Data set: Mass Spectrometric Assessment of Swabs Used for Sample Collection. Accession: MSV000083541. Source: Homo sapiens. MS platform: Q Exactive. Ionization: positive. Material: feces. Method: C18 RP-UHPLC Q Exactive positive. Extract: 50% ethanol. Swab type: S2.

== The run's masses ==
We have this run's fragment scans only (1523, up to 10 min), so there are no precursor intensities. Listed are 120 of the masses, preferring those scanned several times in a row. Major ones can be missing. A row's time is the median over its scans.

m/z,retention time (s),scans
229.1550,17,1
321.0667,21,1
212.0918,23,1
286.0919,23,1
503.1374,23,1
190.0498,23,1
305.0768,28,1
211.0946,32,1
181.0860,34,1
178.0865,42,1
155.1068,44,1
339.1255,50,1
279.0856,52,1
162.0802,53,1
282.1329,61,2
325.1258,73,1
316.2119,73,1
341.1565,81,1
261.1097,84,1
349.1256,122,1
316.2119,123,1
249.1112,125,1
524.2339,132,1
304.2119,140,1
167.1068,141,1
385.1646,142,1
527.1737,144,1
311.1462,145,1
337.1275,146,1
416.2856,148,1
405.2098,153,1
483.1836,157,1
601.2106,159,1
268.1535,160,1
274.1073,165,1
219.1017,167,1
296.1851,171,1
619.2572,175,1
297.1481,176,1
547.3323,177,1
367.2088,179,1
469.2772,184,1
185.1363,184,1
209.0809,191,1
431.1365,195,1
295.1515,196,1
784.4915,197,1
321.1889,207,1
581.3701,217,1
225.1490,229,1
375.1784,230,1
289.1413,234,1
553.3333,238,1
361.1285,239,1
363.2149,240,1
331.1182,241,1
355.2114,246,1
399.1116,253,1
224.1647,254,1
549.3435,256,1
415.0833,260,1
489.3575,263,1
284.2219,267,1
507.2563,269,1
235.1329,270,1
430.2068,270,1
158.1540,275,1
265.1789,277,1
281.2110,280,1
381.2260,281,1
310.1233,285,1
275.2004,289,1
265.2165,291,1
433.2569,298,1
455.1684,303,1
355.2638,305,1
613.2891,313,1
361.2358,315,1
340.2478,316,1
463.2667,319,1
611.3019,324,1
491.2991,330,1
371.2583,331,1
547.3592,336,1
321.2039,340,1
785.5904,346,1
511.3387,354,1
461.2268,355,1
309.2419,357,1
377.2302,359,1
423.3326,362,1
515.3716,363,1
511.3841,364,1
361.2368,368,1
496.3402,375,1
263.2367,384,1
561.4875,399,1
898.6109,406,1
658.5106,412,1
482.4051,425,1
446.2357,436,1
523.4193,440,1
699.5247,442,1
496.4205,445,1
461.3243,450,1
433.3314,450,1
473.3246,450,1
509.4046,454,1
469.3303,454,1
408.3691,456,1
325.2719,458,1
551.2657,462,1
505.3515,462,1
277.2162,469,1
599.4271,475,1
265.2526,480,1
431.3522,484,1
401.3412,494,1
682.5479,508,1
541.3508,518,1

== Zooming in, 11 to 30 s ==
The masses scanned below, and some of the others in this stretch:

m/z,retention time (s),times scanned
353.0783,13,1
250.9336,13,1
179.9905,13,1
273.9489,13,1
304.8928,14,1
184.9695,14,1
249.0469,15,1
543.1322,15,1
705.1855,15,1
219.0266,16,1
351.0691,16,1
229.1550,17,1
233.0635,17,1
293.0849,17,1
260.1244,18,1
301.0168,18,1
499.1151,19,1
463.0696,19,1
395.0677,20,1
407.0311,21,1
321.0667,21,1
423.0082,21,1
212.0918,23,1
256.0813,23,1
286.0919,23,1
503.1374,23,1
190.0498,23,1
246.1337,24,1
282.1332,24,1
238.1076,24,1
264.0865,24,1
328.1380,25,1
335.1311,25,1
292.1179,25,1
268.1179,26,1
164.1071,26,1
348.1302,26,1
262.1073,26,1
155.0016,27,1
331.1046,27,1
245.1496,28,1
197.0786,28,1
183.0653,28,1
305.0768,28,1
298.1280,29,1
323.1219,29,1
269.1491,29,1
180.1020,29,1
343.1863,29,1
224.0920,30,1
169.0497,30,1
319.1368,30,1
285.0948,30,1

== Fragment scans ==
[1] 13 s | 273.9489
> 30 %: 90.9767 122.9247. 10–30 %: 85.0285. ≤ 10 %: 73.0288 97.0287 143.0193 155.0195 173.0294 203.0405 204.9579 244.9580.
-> By mass alone: 73.0288 C3H5O2+. No confident formula. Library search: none.

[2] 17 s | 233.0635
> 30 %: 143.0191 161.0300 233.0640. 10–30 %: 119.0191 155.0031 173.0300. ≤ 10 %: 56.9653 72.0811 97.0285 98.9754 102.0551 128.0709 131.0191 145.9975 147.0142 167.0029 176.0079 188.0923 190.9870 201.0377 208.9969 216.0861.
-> Losses from the precursor: CH4O to 201.0377. By mass alone: 128.0709 C6H10NO2+, 102.0551 C4H8NO2+, 97.0285 C5H5O2+. No confident formula. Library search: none.

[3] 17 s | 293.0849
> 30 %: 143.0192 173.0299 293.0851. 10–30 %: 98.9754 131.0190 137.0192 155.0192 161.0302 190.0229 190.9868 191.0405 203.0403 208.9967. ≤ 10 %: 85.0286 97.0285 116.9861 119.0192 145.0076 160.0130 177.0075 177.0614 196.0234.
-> By mass alone: 97.0285 C5H5O2+, 85.0286 C4H5O2+. No confident formula. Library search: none.

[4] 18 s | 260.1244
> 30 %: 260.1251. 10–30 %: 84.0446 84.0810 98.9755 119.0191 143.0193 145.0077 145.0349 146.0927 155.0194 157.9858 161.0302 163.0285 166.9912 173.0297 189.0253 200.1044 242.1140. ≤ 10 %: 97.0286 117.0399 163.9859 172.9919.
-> Composition C10H18N3O5+; not identified further. A better scan would help confirm this.

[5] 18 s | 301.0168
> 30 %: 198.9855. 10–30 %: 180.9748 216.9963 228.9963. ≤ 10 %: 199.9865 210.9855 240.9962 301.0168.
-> Candidate ion formulas, none certain: C9H10NaO10+, score 0.25. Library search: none.

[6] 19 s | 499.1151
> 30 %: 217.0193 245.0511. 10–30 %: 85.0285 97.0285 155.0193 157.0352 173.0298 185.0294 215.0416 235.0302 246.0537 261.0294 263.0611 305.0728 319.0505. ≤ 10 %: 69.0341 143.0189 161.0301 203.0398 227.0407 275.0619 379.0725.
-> By mass alone: 97.0285 C5H5O2+, 85.0285 C4H5O2+, 69.0341 C4H5O+. Candidate ion formulas, none certain: C15H23N4O15+, score 0.23. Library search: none.

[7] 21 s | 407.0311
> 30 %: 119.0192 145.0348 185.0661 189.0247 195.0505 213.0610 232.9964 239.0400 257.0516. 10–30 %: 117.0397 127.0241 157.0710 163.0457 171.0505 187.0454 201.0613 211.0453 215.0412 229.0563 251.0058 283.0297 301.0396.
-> No confident formula. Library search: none.

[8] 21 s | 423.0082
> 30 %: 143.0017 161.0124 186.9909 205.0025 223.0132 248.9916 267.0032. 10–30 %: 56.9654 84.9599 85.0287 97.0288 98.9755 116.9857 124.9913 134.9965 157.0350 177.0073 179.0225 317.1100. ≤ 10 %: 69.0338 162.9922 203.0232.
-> Likely metal adduct ion.

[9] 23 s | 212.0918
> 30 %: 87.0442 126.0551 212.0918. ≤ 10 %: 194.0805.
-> C10H14NO4+; most likely C10H13NO4 as [M+H]+. No structure assigned.
Peak formulas, by exact mass: 87.0442 C4H7O2+ loss of C6H7NO2 | 126.0551 C6H8NO2+ loss of C4H6O2 | 212.0918 C10H14NO4+ precursor
Possible structures for C10H13NO4 [M+H]+ (probability): 4-(3-hydroxy-2-methyl-4-oxo-1-pyridinyl)butanoic acid, Cc1c(O)c(=O)ccn1CCCC(=O)O, p=0.12 | 4-[5-hydroxy-2-(hydroxymethyl)pyridin-1-ium-1-yl]butanoate, O=C([O-])CCC[n+]1cc(O)ccc1CO, p=0.04 | none of these, p=0.84

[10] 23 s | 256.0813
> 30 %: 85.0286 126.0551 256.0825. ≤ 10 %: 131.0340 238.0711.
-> Composition C11H14NO6+; not identified further.
Peak formulas, by exact mass: 85.0286 C4H5O2+ loss of C7H9NO4 | 126.0551 C6H8NO2+ loss of C5H6O4 | 131.0340 C5H7O4+ loss of C6H7NO2 | 238.0711 C11H12NO5+ loss of H2O | 256.0825 C11H14NO6+ precursor
Possible structures for C11H13NO6 [M+H]+ (probability): 2-(3-hydroxy-2-methyl-4-oxo-1-pyridinyl)pentanedioic acid, Cc1c(O)c(=O)ccn1C(CCC(=O)O)C(=O)O, p=0.13 | none of these, p=0.87

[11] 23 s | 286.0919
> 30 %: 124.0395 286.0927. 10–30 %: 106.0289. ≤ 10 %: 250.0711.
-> Composition C12H16NO7+; not identified further.
Peak formulas, by exact mass: 106.0289 C6H4NO+ loss of C6H12O6 | 124.0395 C6H6NO2+ loss of C6H10O5 | 250.0711 C12H12NO5+ loss of 2 H2O | 286.0927 C12H16NO7+ precursor

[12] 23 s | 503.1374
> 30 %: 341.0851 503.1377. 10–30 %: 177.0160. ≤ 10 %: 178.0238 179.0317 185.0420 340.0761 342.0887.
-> C19H28NaO14+; most likely C19H28O14 as [M+Na]+. No structure assigned.
Peak formulas, by exact mass: 177.0160 C7H6NaO4+ | 179.0317 C7H8NaO4+ | 185.0420 C6H10NaO5+ | 341.0851 C13H18NaO9+ loss of C6H10O5 | 503.1377 C19H28NaO14+ precursor
Possible structures for C19H28O14 [M+Na]+ (probability): COc1cc(O)cc(OC2OC(CO)C(O)C(O)C2O)c1OC1OC(CO)C(O)C(O)C1O (in silico), p=0.11 | COc1c(OC2OC(CO)C(O)C(O)C2O)ccc(OC2OC(CO)C(O)C(O)C2O)c1O (in silico), p=0.04 | COc1cc(OC2OC(CO)C(O)C(O)C2O)cc(O)c1OC1OC(CO)C(O)C(O)C1O (in silico), p=0.04 | none of these, p=0.81

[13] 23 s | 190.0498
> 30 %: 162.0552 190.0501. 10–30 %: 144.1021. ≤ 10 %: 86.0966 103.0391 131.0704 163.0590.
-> C10H8NO3+; most likely C10H7NO3 as [M+H]+. No structure assigned. Class: Quinolines and derivatives.
Peak formulas, by exact mass: 162.0552 C9H8NO2+ loss of CO | 190.0501 C10H8NO3+ precursor

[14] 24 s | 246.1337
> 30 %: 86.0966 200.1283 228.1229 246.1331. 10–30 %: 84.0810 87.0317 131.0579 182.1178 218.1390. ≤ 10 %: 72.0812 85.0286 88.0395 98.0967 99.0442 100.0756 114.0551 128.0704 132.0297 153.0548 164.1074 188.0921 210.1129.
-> Composition C11H20NO5+; not identified further. Class: Carboxylic acids and derivatives.
Peak formulas, by exact mass: 72.0812 C4H10N+ loss of C7H10O5 | 84.0810 C5H10N+ loss of C6H10O5 | 85.0286 C4H5O2+ loss of C7H15NO3 | 86.0966 C5H12N+ loss of C6H8O5 | 88.0395 C3H6NO2+ loss of C8H14O3 | 98.0967 C6H12N+ loss of C5H8O5 | 99.0442 C5H7O2+ loss of C6H13NO3 | 100.0756 C5H10NO+ loss of C6H10O4 | 114.0551 C5H8NO2+ loss of C6H12O3 | 128.0704 C6H10NO2+ loss of C5H10O3 | 132.0297 C4H6NO4+ loss of C7H14O | 153.0548 C8H9O3+ | 164.1074 C10H14NO+ | 182.1178 C10H16NO2+ loss of CH2O2 + H2O | 188.0921 C8H14NO4+ loss of C3H6O | 200.1283 C10H18NO3+ loss of CH2O2 | 210.1129 C11H16NO3+ loss of 2 H2O | 218.1390 C10H20NO4+ loss of CO | 228.1229 C11H18NO4+ loss of H2O | 246.1331 C11H20NO5+ precursor

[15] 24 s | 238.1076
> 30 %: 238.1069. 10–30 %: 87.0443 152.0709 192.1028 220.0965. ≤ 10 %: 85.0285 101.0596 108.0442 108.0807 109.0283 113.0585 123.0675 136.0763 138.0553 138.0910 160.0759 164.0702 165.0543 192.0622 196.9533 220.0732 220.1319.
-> C12H16NO4+; most likely C12H15NO4 as [M+H]+. No structure assigned.
Peak formulas, by exact mass: 85.0285 C4H5O2+ loss of C8H11NO2 | 87.0443 C4H7O2+ loss of C8H9NO2 | 101.0596 C5H9O2+ loss of C7H7NO2 | 108.0442 C6H6NO+ loss of C6H10O3 | 108.0807 C7H10N+ loss of C5H6O4 | 109.0283 C6H5O2+ loss of C6H11NO2 | 123.0675 C7H9NO+• | 136.0763 C8H10NO+ loss of C4H6O3 | 138.0553 C7H8NO2+ loss of C5H8O2 | 138.0910 C8H12NO+ loss of C4H4O3 | 152.0709 C8H10NO2+ loss of C4H6O2 | 160.0759 C10H10NO+ loss of C2H6O3 | 164.0702 C9H10NO2+ loss of C3H6O2 | 165.0543 C9H9O3+ loss of C3H7NO | 192.1028 C11H14NO2+ loss of CH2O2 | 220.0732 C12H12O4+• | 220.0965 C12H14NO3+ loss of H2O | 238.1069 C12H16NO4+ precursor

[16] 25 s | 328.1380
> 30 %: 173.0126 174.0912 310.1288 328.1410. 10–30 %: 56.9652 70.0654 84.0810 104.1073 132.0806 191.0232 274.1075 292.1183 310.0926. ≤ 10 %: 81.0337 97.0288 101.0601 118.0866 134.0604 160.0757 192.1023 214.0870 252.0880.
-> C15H22NO7+; most likely C15H21NO7 as [M+H]+. No structure assigned. A better scan would help confirm this.
Peak formulas, by exact mass: 70.0654 C4H8N+ | 81.0337 C5H5O+ | 84.0810 C5H10N+ | 97.0288 C5H5O2+ | 101.0601 C5H9O2+ | 104.1073 C5H14NO+ | 118.0866 C5H12NO2+ | 132.0806 C9H10N+ loss of C6H12O7 | 134.0604 C8H8NO+ loss of C7H14O6 | 160.0757 C10H10NO+ loss of C5H12O6 | 174.0912 C11H12NO+ loss of C4H10O6 | 192.1023 C11H14NO2+ loss of C4H8O5 | 214.0870 C13H12NO2+ | 252.0880 C12H14NO5+ loss of C3H8O2 | 274.1075 C15H16NO4+ loss of 3 H2O | 292.1183 C15H18NO5+ loss of 2 H2O | 310.1288 C15H20NO6+ loss of H2O | 328.1410 C15H22NO7+ precursor

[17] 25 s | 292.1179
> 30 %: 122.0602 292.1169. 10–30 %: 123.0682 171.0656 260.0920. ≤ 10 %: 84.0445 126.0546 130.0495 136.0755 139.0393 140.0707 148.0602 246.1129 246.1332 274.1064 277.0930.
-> Composition C15H18NO5+; not identified further.
Peak formulas, by exact mass: 84.0445 C4H6NO+ | 122.0602 C7H8NO+ loss of C8H10O4 | 123.0682 C7H9NO+• | 126.0546 C6H8NO2+ loss of C9H10O3 | 130.0495 C5H8NO3+ loss of C10H10O2 | 136.0755 C8H10NO+ loss of C7H8O4 | 139.0393 C7H7O3+ loss of C8H11NO2 | 140.0707 C7H10NO2+ loss of C8H8O3 | 148.0602 C5H10NO4+ loss of C10H8O | 171.0656 C8H11O4+ loss of C7H7NO | 246.1129 C14H16NO3+ loss of CH2O2 | 260.0920 C14H14NO4+ loss of CH4O | 292.1169 C15H18NO5+ precursor

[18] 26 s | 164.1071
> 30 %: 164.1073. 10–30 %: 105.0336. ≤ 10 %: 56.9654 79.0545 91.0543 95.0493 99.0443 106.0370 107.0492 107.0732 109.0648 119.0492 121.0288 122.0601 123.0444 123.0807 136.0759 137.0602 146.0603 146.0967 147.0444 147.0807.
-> C10H14NO+; most likely C10H13NO as [M+H]+. No structure assigned.
Peak formulas, by exact mass: 79.0545 C6H7+ loss of C4H7NO | 91.0543 C7H7+ loss of C3H7NO | 95.0493 C6H7O+ loss of C4H7N | 105.0336 C7H5O+ loss of C3H9N | 107.0492 C7H7O+ loss of C3H7N | 107.0732 C7H9N+• | 109.0648 C7H9O+ loss of C3H5N | 119.0492 C8H7O+ loss of C2H7N | 122.0601 C7H8NO+ loss of C3H6 | 123.0807 C8H11O+ loss of C2H3N | 136.0759 C8H10NO+ loss of C2H4 | 146.0967 C10H12N+ loss of H2O | 147.0807 C10H11O+ loss of NH3 | 164.1073 C10H14NO+ precursor

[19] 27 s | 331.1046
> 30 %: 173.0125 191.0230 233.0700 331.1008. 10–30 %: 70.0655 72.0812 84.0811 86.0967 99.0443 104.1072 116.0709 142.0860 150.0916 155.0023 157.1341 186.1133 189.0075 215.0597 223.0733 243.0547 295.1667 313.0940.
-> Losses from the precursor: H2O to 313.0940. By mass alone: 157.1341 C8H17N2O+, 150.0916 C9H12NO+, 116.0709 C5H10NO2+, 104.1072 C5H14NO+, 99.0443 C5H7O2+, 86.0967 C5H12N+, 84.0811 C5H10N+, 72.0812 C4H10N+, 70.0655 C4H8N+. Commonly read as 86.0967 (leucine or isoleucine immonium), 84.0811 (lysine or pipecolate immonium), 70.0655 (proline immonium), though other structures fit. No confident formula. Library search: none.

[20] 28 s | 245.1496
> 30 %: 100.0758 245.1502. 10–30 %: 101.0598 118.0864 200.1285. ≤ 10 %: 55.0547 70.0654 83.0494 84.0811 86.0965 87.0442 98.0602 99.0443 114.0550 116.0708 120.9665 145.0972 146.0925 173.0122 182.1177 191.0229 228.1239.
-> Composition C11H21N2O4+; not identified further.
Peak formulas, by exact mass: 55.0547 C4H7+ loss of C7H14N2O4 | 70.0654 C4H8N+ loss of C7H13NO4 | 83.0494 C5H7O+ loss of C6H14N2O3 | 84.0811 C5H10N+ loss of C6H11NO4 | 86.0965 C5H12N+ loss of C6H9NO4 | 87.0442 C4H7O2+ loss of C7H14N2O2 | 98.0602 C5H8NO+ loss of C6H13NO3 | 99.0443 C5H7O2+ loss of C6H14N2O2 | 100.0758 C5H10NO+ loss of C6H11NO3 | 101.0598 C5H9O2+ loss of C6H12N2O2 | 114.0550 C5H8NO2+ loss of C6H13NO2 | 116.0708 C5H10NO2+ loss of C6H11NO2 | 118.0864 C5H12NO2+ loss of C6H9NO2 | 145.0972 C6H13N2O2+ loss of C5H8O2 | 182.1177 C10H16NO2+ loss of CH5NO2 | 200.1285 C10H18NO3+ loss of CH3NO | 228.1239 C11H18NO4+ loss of NH3 | 245.1502 C11H21N2O4+ precursor

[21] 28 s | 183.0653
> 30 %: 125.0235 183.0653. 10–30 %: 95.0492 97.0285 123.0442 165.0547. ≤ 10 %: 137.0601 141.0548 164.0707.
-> Composition C9H11O4+; not identified further.
Peak formulas, by exact mass: 95.0492 C6H7O+ loss of C3H4O3 | 97.0285 C5H5O2+ loss of C4H6O2 | 123.0442 C7H7O2+ loss of C2H4O2 | 125.0235 C6H5O3+ loss of C3H6O | 137.0601 C8H9O2+ loss of CH2O2 | 141.0548 C7H9O3+ loss of C2H2O | 165.0547 C9H9O3+ loss of H2O | 183.0653 C9H11O4+ precursor

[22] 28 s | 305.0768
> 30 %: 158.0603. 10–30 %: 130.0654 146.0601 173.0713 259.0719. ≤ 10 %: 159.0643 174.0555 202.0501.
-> C14H13N2O6+; most likely C14H12N2O6 as [M+H]+. No structure assigned.
Peak formulas, by exact mass: 130.0654 C9H8N+ loss of C5H5NO6 | 146.0601 C9H8NO+ loss of C5H5NO5 | 158.0603 C10H8NO+ loss of C4H5NO5 | 173.0713 C10H9N2O+ loss of C4H4O5 | 174.0555 C10H8NO2+ loss of C4H5NO4 | 202.0501 C11H8NO3+ loss of C3H5NO3 | 259.0719 C13H11N2O4+ loss of CH2O2

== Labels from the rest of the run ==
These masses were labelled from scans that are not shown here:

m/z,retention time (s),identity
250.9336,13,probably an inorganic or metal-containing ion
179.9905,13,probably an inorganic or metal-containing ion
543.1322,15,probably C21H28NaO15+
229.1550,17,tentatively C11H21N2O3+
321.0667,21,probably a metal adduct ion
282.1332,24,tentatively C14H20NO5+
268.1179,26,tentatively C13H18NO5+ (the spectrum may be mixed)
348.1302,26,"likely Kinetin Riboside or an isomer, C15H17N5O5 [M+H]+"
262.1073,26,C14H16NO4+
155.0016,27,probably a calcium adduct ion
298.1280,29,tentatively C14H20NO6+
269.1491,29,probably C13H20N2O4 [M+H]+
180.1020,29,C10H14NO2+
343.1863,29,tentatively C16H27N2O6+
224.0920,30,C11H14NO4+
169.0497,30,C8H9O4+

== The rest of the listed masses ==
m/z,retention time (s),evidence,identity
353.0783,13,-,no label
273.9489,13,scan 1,no label
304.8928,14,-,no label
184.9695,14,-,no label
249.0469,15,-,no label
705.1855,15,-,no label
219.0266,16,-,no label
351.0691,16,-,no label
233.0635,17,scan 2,no label
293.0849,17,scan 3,no label
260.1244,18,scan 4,probably C10H18N3O5+
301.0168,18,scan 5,no label
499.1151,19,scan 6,no label
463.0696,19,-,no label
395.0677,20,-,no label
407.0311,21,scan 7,no label
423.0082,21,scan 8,probably a metal adduct ion
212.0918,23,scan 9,probably C10H13NO4 [M+H]+
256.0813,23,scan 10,C11H14NO6+
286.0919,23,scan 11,C12H16NO7+
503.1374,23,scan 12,probably C19H28O14 [M+Na]+
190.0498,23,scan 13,probably C10H7NO3 [M+H]+
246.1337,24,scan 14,C11H20NO5+
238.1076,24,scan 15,probably C12H15NO4 [M+H]+
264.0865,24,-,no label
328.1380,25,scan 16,probably C15H21NO7 [M+H]+
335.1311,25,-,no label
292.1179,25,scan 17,C15H18NO5+
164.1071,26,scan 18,probably C10H13NO [M+H]+
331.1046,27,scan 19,no label
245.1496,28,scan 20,C11H21N2O4+
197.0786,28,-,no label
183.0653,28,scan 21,C9H11O4+
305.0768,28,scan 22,probably C14H12N2O6 [M+H]+
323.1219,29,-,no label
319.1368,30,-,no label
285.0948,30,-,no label